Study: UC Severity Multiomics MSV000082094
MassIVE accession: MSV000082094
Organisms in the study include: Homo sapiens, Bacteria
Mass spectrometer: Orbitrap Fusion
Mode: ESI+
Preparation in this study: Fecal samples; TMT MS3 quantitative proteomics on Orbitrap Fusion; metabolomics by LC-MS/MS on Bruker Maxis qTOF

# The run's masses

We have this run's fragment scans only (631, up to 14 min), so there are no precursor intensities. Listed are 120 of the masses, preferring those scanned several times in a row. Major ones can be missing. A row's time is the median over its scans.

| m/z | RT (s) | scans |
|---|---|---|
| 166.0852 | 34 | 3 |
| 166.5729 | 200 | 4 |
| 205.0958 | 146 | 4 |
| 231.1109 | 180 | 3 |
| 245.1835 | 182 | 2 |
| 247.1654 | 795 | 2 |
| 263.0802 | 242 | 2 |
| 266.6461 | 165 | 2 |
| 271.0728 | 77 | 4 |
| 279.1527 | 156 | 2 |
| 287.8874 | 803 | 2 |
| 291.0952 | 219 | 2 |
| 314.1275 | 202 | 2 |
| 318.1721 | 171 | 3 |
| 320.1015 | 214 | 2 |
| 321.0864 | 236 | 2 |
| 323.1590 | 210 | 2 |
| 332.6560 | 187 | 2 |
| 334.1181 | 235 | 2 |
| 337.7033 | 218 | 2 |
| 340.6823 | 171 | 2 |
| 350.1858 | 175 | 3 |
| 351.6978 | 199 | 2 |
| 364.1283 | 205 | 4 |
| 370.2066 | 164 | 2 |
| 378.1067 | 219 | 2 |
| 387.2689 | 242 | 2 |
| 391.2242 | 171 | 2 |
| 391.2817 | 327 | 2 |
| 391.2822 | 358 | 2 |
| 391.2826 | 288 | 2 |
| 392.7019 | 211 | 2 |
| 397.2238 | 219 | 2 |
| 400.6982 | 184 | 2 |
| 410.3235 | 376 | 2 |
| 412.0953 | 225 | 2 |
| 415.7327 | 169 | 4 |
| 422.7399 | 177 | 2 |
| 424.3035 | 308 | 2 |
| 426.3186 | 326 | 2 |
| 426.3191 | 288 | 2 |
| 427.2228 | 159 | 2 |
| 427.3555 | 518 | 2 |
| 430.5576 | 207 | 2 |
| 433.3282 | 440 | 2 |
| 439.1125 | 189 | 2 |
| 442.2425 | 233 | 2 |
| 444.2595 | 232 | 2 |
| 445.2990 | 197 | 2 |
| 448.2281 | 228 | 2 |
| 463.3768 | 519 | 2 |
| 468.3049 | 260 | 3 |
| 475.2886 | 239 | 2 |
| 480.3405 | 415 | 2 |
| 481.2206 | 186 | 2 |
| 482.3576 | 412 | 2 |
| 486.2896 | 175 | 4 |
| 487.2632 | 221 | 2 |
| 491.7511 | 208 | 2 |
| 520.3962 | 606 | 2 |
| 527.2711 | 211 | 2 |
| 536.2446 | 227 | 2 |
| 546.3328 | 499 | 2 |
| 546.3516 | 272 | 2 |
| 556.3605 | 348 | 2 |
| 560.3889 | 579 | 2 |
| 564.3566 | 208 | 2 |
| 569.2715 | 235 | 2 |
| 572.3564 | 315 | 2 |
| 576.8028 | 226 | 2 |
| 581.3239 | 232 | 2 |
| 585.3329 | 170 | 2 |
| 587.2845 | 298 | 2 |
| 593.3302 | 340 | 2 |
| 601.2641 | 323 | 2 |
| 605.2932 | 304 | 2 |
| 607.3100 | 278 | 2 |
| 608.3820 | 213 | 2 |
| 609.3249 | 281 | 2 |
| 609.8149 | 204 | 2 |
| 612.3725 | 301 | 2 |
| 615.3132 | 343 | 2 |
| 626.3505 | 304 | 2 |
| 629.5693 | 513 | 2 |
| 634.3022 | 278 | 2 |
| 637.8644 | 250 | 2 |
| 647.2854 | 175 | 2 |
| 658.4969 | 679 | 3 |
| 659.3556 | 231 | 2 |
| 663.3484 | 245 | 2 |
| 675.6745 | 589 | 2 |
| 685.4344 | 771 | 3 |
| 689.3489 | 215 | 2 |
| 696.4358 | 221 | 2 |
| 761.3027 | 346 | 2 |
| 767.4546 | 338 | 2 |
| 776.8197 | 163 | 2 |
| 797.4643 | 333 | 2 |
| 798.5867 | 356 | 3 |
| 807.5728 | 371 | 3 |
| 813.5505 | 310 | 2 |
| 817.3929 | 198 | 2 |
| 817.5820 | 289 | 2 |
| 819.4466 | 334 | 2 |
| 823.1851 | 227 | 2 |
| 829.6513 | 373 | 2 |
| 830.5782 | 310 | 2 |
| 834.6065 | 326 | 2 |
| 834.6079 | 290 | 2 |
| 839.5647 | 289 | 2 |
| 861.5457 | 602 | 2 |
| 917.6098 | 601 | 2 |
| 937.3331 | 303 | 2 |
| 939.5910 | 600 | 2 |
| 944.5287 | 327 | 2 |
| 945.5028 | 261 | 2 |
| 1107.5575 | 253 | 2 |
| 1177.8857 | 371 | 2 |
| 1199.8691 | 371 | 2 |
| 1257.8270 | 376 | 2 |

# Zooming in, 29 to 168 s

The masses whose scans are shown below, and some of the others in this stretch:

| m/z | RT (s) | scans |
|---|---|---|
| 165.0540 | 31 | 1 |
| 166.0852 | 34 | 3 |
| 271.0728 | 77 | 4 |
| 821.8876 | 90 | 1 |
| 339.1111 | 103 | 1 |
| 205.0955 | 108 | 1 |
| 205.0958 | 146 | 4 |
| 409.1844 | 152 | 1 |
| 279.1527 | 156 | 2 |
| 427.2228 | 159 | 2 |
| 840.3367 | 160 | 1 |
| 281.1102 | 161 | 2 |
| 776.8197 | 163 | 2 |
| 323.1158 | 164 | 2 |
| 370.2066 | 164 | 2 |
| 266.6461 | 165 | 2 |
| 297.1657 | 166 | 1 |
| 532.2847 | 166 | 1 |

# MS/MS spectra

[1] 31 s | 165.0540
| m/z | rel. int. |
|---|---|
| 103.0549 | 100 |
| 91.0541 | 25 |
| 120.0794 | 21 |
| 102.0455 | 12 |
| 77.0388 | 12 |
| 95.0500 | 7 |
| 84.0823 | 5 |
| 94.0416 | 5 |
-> Formula only (level 4): ion C9H9O3+; adduct uncertain.
Peak formulas, by exact mass:
103.0549: C8H7+ loss of CH2O3
95.0500: C6H7O+ loss of C3H2O2
91.0541: C7H7+ loss of C2H2O3
77.0388: C6H5+ loss of C3H4O3

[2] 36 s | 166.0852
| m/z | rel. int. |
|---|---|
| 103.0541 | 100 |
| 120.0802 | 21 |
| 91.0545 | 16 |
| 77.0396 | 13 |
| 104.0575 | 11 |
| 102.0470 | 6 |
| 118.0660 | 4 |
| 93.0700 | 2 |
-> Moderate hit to Phenylalanine, NC(Cc1ccccc1)C(=O)O; C9H11NO2 as [M+H]+. The formula is firmer than the structure. (Organic acids and derivatives > Carboxylic acids and derivatives).
Peak formulas, by exact mass:
120.0802: C8H10N+ loss of CH2O2
118.0660: C8H8N+ loss of CH4O2
103.0541: C8H7+ loss of CH5NO2
93.0700: C7H9+ loss of C2H3NO2
91.0545: C7H7+ loss of C2H5NO2
77.0396: C6H5+ loss of C3H7NO2

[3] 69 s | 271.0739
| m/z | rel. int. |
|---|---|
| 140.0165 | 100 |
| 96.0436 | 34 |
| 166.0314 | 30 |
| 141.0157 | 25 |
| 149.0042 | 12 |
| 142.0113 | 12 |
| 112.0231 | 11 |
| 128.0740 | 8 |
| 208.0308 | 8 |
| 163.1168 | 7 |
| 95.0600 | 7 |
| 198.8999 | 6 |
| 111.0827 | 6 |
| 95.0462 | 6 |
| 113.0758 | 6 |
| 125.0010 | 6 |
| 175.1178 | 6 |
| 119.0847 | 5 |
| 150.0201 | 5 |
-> Likely 3-(Cystein-S-yl)paracetamol, CC(=O)Nc1ccc(O)c(SCC(N)C(=O)O)c1 (C11H14N2O4S, [M+H]+). (p = 0.71). Likely class: Carboxylic acids and derivatives.
Structure candidates for C11H14N2O4S [M+H]+, most likely first:
3-(Cystein-S-yl)paracetamol, CC(=O)Nc1ccc(O)c(SCC(N)C(=O)O)c1 (71%)
something else (29%)
Peak formulas, by exact mass:
166.0314: C8H8NOS+
150.0201: C4H8NO3S+
149.0042: C8H5OS+
140.0165: C6H6NOS+
119.0847: C9H11+
96.0436: C5H6NO+
95.0600: C5H7N2+

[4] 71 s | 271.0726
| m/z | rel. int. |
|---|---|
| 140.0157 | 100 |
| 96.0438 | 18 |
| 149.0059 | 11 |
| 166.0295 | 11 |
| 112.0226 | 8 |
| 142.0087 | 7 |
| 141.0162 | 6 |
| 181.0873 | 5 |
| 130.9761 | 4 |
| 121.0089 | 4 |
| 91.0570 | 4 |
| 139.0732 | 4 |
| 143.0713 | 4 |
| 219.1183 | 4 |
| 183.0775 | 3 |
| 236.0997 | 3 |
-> Likely 3-(Cystein-S-yl)paracetamol, CC(=O)Nc1ccc(O)c(SCC(N)C(=O)O)c1 (C11H14N2O4S, [M+H]+). (p = 0.73). Likely class: Carboxylic acids and derivatives.
Structure candidates for C11H14N2O4S [M+H]+, most likely first:
3-(Cystein-S-yl)paracetamol, CC(=O)Nc1ccc(O)c(SCC(N)C(=O)O)c1 (73%)
something else (27%)
Peak formulas, by exact mass:
149.0059: C8H5OS+
140.0157: C6H6NOS+
121.0089: C7H5S+
96.0438: C5H6NO+
91.0570: C4H11S+

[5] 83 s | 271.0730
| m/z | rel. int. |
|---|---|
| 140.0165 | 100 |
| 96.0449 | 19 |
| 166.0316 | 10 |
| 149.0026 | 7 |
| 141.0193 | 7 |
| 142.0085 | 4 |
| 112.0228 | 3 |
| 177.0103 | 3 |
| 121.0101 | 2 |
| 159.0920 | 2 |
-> Likely 3-(Cystein-S-yl)paracetamol, CC(=O)Nc1ccc(O)c(SCC(N)C(=O)O)c1 (C11H14N2O4S, [M+H]+). (p = 0.73). Likely class: Carboxylic acids and derivatives.
Structure candidates for C11H14N2O4S [M+H]+, most likely first:
3-(Cystein-S-yl)paracetamol, CC(=O)Nc1ccc(O)c(SCC(N)C(=O)O)c1 (73%)
something else (27%)
Peak formulas, by exact mass:
166.0316: C8H8NOS+
140.0165: C6H6NOS+
96.0449: C5H6NO+

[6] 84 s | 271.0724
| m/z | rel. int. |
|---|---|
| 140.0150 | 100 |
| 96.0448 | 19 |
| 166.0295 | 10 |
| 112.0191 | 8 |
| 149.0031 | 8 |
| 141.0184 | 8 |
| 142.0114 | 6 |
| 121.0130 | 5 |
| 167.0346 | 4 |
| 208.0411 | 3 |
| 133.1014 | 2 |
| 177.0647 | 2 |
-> Likely 3-(Cystein-S-yl)paracetamol, CC(=O)Nc1ccc(O)c(SCC(N)C(=O)O)c1 (C11H14N2O4S, [M+H]+). (p = 0.73). Likely class: Carboxylic acids and derivatives.
Structure candidates for C11H14N2O4S [M+H]+, most likely first:
3-(Cystein-S-yl)paracetamol, CC(=O)Nc1ccc(O)c(SCC(N)C(=O)O)c1 (73%)
something else (27%)
Peak formulas, by exact mass:
142.0114: C5H4NO4+
140.0150: C6H6NOS+
96.0448: C5H6NO+

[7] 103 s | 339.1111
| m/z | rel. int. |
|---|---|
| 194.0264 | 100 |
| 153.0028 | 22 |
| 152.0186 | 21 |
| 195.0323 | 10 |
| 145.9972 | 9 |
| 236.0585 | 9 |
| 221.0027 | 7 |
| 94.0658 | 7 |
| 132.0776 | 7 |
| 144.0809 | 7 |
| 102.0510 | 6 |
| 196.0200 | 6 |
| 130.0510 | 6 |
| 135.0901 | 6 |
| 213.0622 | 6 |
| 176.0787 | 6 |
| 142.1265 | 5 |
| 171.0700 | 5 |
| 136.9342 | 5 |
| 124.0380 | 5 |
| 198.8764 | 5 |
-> By mass alone: 144.0809 C10H10N+, 94.0658 C6H8N+.

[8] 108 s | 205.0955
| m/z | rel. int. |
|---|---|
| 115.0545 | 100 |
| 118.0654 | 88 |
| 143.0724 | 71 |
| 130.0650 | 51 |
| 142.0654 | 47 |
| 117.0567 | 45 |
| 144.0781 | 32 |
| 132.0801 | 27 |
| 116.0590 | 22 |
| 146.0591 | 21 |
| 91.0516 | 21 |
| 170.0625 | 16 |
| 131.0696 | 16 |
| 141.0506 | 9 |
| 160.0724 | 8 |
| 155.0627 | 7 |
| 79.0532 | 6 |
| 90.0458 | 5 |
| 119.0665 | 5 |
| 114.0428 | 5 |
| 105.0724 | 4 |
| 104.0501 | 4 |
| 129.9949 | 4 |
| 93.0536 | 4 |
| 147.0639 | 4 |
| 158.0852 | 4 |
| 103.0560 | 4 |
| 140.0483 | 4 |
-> Putatively Tryptophan (C11H12N2O2, [M+H]+): NC(Cc1c[nH]c2ccccc12)C(=O)O. Belongs to Indoles and derivatives.
Peak formulas, by exact mass:
146.0591: C9H8NO+ loss of C2H5NO
142.0654: C10H8N+ loss of CH5NO2
140.0483: C10H6N+
132.0801: C9H10N+ (piece *Cc1c[nH]c2ccccc12)
130.0650: C9H8N+ indolylmethyl (quinolinium)
118.0654: C8H8N+ (piece *c1c[nH]c2ccccc12)
115.0545: C9H7+ loss of C2H6N2O2

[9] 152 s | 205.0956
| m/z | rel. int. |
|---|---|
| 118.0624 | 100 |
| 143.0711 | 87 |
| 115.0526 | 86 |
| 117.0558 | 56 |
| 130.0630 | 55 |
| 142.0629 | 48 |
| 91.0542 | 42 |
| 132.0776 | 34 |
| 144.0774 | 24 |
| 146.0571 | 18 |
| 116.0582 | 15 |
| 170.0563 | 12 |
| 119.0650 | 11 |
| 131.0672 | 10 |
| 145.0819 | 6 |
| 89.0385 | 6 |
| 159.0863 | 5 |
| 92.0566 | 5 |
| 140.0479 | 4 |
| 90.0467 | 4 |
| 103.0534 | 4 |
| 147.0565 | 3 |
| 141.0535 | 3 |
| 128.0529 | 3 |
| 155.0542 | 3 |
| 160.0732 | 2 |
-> Ion formula C11H13N2O2+; adduct and structure open. A better scan would help confirm this.

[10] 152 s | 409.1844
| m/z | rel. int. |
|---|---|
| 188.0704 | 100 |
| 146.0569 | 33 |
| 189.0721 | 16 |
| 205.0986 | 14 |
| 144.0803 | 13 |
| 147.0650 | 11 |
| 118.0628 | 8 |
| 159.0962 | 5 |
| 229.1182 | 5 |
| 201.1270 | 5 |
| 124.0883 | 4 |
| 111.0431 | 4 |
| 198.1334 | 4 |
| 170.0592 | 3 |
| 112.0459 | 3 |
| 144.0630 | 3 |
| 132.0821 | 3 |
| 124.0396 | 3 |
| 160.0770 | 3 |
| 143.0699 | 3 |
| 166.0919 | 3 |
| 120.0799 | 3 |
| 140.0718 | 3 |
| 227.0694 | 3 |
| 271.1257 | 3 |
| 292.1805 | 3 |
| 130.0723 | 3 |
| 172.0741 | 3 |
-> Ion formula C22H25N4O4+; adduct and structure open. (p = 0.99). Likely class: Indoles and derivatives.
Peak formulas, by exact mass:
229.1182: C10H17N2O4+
205.0986: C16H13+
201.1270: C14H17O+
188.0704: C11H10NO2+
144.0803: C10H10N+

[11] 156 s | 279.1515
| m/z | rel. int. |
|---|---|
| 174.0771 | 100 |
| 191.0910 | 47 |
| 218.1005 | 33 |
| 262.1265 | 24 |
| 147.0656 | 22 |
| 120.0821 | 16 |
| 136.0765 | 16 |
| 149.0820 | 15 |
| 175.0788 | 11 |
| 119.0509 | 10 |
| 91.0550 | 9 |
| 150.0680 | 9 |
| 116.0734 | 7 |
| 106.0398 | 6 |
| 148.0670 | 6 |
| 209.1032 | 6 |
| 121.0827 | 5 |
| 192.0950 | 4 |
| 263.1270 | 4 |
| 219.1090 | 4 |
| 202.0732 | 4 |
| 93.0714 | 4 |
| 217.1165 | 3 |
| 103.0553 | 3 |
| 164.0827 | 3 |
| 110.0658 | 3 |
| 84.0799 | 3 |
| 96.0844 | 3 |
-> Candidate ion formulas, none certain: C11H23N2O6+, score 0.25. Mass differences fit NH3 to 262.1265.

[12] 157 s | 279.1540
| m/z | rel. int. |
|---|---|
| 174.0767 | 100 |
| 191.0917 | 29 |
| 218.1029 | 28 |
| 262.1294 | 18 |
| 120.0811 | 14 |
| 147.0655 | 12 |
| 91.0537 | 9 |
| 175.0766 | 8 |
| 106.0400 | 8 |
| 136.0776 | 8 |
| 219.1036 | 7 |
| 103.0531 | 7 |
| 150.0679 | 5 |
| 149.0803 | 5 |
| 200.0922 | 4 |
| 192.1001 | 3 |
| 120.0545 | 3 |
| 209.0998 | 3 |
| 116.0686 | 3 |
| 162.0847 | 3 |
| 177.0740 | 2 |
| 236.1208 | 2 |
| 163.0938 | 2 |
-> Candidate ion formulas, none certain: C11H23N2O6+, score 0.63. If right, neutral C11H22N2O6, [M+H]+. If C11H23N2O6+: assigned ions: 262.1294 C11H20NO6+, 218.1029 C9H16NO5+, 200.0922 C9H14NO4+, 191.0917 C8H15O5+, 174.0767 C7H12NO4+, 149.0803 C6H13O4+, 147.0655 C6H11O4+, 120.0811 C8H10N+, 103.0531 C8H7+, 91.0537 C7H7+. Mass differences fit NH3 to 262.1294.

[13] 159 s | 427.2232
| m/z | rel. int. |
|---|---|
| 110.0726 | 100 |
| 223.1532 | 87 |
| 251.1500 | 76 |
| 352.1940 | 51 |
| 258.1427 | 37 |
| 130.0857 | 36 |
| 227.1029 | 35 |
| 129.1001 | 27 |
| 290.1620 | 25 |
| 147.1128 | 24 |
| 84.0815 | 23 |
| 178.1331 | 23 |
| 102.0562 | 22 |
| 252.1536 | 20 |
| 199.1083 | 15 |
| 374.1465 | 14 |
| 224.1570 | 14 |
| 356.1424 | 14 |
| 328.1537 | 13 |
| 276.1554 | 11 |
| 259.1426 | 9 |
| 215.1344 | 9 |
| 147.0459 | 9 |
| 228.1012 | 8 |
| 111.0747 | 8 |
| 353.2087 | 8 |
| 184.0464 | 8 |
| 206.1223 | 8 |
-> Candidate ion formulas, none certain: C21H35N2O5S+, score 0.10. Mass differences fit C2H5NO2 to 352.1940. By mass alone: 84.0815 C5H10N+. Possible markers: 84.0815 (lysine or pipecolate immonium).

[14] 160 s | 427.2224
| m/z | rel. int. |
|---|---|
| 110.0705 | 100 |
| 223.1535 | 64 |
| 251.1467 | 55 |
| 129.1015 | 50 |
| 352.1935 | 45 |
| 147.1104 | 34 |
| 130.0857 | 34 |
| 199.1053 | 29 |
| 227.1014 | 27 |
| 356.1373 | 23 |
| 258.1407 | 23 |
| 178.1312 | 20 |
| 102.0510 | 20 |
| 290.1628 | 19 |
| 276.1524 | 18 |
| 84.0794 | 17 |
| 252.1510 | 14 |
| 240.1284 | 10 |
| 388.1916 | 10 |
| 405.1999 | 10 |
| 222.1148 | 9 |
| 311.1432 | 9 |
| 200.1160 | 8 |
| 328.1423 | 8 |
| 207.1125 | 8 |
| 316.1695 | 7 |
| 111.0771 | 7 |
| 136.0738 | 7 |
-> Mass differences fit C2H5NO2 to 352.1935. By mass alone: 84.0794 C5H10N+. Possible markers: 84.0794 (lysine or pipecolate immonium).

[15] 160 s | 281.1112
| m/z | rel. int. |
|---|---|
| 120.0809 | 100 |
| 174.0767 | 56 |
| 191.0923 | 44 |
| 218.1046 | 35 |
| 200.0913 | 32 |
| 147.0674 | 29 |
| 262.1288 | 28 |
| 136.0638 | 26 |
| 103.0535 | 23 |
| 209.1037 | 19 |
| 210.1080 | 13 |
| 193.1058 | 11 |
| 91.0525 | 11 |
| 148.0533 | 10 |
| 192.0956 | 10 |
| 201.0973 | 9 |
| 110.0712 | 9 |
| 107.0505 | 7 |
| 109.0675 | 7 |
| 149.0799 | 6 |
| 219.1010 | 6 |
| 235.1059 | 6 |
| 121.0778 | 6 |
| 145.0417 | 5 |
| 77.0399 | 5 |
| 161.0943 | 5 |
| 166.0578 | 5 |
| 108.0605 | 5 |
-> Candidate ion formulas, none certain: C13H17N2O5+, score 0.89. If right, neutral C13H16N2O5, [M+H]+. If C13H17N2O5+: assigned ions: 235.1059 C12H15N2O3+, 200.0913 C9H14NO4+, 174.0767 C7H12NO4+, 161.0943 C11H13O+, 149.0799 C6H13O4+, 120.0809 C8H10N+, 103.0535 C8H7+, 91.0525 C7H7+.

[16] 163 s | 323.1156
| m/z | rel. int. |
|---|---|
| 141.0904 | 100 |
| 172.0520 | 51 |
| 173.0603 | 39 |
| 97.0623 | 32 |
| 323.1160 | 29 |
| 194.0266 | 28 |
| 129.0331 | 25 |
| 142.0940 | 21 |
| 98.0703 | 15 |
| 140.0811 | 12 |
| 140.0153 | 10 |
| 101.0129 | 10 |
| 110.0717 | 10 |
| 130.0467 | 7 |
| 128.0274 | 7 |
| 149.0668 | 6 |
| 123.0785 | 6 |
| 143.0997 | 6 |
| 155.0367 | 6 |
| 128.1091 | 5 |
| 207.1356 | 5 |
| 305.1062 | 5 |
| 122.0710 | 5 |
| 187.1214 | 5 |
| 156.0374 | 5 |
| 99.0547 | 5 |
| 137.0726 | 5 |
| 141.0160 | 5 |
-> Candidate ion formulas, none certain: C14H19N4O3S+, score 0.49.

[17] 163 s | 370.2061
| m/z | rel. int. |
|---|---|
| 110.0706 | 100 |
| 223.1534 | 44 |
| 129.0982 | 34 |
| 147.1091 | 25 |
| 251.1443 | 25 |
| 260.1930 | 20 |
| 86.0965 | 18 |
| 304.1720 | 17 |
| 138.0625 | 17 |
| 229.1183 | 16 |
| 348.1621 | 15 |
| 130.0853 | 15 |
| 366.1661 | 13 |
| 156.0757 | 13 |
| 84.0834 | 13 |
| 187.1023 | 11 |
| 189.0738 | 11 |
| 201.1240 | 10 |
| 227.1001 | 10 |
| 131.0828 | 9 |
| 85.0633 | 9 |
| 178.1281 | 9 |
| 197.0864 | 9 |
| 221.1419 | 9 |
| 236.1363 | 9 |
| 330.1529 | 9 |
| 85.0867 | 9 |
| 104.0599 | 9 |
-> C16H28N5O5+; most likely C16H27N5O5 as [M+H]+. No structure assigned. A better scan would help confirm this. (p = 0.83).
Peak formulas, by exact mass:
229.1183: C10H17N2O4+
201.1240: C9H17N2O3+
197.0864: C4H13N4O5+
189.0738: C8H13O5+
178.1281: C5H16N5O2+
156.0757: C6H10N3O2+
130.0853: C6H12NO2+
110.0706: C5H8N3+
86.0965: C5H12N+

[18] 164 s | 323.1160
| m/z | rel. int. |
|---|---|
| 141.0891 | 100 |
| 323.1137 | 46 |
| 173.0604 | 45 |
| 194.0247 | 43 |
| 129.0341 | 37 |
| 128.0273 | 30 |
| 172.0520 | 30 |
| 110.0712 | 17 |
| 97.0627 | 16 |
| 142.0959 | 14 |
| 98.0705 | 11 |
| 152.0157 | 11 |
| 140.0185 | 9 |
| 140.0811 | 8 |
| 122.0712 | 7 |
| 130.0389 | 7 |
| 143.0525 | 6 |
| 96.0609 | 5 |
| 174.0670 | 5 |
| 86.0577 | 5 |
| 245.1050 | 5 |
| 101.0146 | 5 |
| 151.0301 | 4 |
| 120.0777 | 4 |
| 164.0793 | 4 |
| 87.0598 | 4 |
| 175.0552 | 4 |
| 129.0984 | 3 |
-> Candidate ion formulas, none certain: C14H19N4O3S+, score 0.24.

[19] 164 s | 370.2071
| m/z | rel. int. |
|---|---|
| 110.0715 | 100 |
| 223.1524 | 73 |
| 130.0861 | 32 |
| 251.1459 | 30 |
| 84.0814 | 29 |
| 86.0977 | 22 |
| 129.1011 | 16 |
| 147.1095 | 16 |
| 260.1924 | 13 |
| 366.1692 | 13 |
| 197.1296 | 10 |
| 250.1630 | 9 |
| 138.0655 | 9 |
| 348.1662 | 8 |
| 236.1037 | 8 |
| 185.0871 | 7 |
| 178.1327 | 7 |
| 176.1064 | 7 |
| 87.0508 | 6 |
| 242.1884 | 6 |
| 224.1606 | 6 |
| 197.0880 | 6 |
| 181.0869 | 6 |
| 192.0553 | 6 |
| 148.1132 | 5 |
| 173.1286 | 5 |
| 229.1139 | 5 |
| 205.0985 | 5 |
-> C16H28N5O5+; most likely C16H27N5O5 as [M+H]+. No structure assigned. A better scan would help confirm this. (p = 0.83).
Peak formulas, by exact mass:
224.1606: C8H22N3O4+
197.0880: C4H13N4O5+
178.1327: C10H16N3+
176.1064: C11H14NO+
173.1286: C8H17N2O2+
138.0655: C6H8N3O+
130.0861: C6H12NO2+
129.1011: C6H13N2O+
110.0715: C5H8N3+
84.0814: C5H10N+

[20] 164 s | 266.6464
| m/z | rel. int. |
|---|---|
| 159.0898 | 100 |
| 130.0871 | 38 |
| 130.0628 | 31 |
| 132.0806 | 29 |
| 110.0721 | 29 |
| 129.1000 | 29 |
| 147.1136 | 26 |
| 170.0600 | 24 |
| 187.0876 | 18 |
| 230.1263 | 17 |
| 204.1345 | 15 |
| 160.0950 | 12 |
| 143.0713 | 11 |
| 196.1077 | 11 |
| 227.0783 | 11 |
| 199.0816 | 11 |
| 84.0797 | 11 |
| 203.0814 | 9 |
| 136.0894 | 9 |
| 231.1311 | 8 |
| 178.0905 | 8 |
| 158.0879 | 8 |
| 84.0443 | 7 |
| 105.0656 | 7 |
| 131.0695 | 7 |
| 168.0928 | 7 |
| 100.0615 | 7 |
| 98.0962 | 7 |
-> Unassigned.

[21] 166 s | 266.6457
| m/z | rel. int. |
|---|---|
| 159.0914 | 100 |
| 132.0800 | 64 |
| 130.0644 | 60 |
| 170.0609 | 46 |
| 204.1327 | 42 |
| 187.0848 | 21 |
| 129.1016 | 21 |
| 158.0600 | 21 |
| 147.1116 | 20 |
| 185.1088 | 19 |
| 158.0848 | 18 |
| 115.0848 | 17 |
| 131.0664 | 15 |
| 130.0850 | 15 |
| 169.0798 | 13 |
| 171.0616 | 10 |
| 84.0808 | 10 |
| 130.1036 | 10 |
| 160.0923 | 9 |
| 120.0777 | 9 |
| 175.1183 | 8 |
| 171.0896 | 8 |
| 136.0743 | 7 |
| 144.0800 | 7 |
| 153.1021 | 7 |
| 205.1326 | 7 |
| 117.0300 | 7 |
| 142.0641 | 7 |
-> No annotation.

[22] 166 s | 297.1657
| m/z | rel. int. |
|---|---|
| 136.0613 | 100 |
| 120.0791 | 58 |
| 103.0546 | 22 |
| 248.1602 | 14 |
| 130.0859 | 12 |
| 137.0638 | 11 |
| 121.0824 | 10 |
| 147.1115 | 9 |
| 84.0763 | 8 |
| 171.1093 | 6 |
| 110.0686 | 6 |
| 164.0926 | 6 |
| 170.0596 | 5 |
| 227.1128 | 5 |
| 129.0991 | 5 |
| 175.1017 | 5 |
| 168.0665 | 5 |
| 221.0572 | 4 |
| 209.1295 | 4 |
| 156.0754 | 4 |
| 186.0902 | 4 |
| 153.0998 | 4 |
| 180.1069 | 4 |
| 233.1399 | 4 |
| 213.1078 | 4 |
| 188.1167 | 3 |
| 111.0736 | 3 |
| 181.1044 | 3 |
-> By mass alone: 147.1115 C6H15N2O2+, 103.0546 C8H7+.

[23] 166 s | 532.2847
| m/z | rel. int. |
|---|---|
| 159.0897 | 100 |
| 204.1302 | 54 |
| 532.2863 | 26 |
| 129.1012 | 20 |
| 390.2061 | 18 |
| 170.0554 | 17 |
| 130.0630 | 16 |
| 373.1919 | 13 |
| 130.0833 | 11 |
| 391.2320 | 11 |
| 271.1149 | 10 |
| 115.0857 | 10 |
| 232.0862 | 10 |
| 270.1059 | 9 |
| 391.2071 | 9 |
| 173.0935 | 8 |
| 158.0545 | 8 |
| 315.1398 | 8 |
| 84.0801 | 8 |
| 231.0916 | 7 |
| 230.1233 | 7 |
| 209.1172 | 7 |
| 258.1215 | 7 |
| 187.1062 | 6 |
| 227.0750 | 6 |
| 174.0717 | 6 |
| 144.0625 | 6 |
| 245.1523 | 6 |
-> Tentatively CC(N)C(=O)NC(C)C(=O)NC(Cc1c[nH]c2ccccc12)C(=O)NCC(=O)NC(CCCCN)C(=O)O or a related isomer (C25H37N7O6, [M+H]+). (p = 0.63).
Peak formulas, by exact mass:
532.2863: precursor
391.2320: C20H31N4O4+
390.2061: C14H28N7O6+
315.1398: C11H19N6O5+
270.1059: C11H16N3O5+
258.1215: C14H16N3O2+
245.1523: C16H21O2+
232.0862: C15H10N3+
231.0916: C16H11N2+
230.1233: C8H16N5O3+
209.1172: C12H17O3+
187.1062: C8H15N2O3+
170.0554: C6H8N3O3+
159.0897: C10H11N2+
158.0545: C5H8N3O3+
129.1012: C6H13N2O+
115.0857: C5H11N2O+
84.0801: C5H10N+

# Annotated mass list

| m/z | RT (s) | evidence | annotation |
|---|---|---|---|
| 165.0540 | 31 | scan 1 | C9H9O3+ |
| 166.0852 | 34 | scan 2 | tentatively Phenylalanine or an isomer, C9H11NO2 [M+H]+ |
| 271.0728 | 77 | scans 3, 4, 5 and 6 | likely 3-(Cystein-S-yl)paracetamol, C11H14N2O4S [M+H]+ |
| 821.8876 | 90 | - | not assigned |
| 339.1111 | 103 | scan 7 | not assigned |
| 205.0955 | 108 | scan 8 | putatively Tryptophan, C11H12N2O2 [M+H]+ |
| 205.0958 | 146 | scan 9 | probably C11H13N2O2+ |
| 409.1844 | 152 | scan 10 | C22H25N4O4+ |
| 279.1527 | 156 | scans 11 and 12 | not assigned |
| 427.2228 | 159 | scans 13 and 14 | not assigned |
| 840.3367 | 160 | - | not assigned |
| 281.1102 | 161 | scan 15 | not assigned |
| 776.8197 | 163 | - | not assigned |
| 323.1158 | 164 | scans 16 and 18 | not assigned |
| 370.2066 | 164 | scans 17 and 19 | probably C16H27N5O5 [M+H]+ |
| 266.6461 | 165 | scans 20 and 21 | not assigned |
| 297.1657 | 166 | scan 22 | not assigned |
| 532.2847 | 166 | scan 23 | tentatively CC(N)C(=O)NC(C)C(=O)NC(Cc1c[nH]c2ccccc12)C(=O)NCC(=O)NC(CCCCN)C(=O)O or an isomer, C25H37N7O6 [M+H]+ |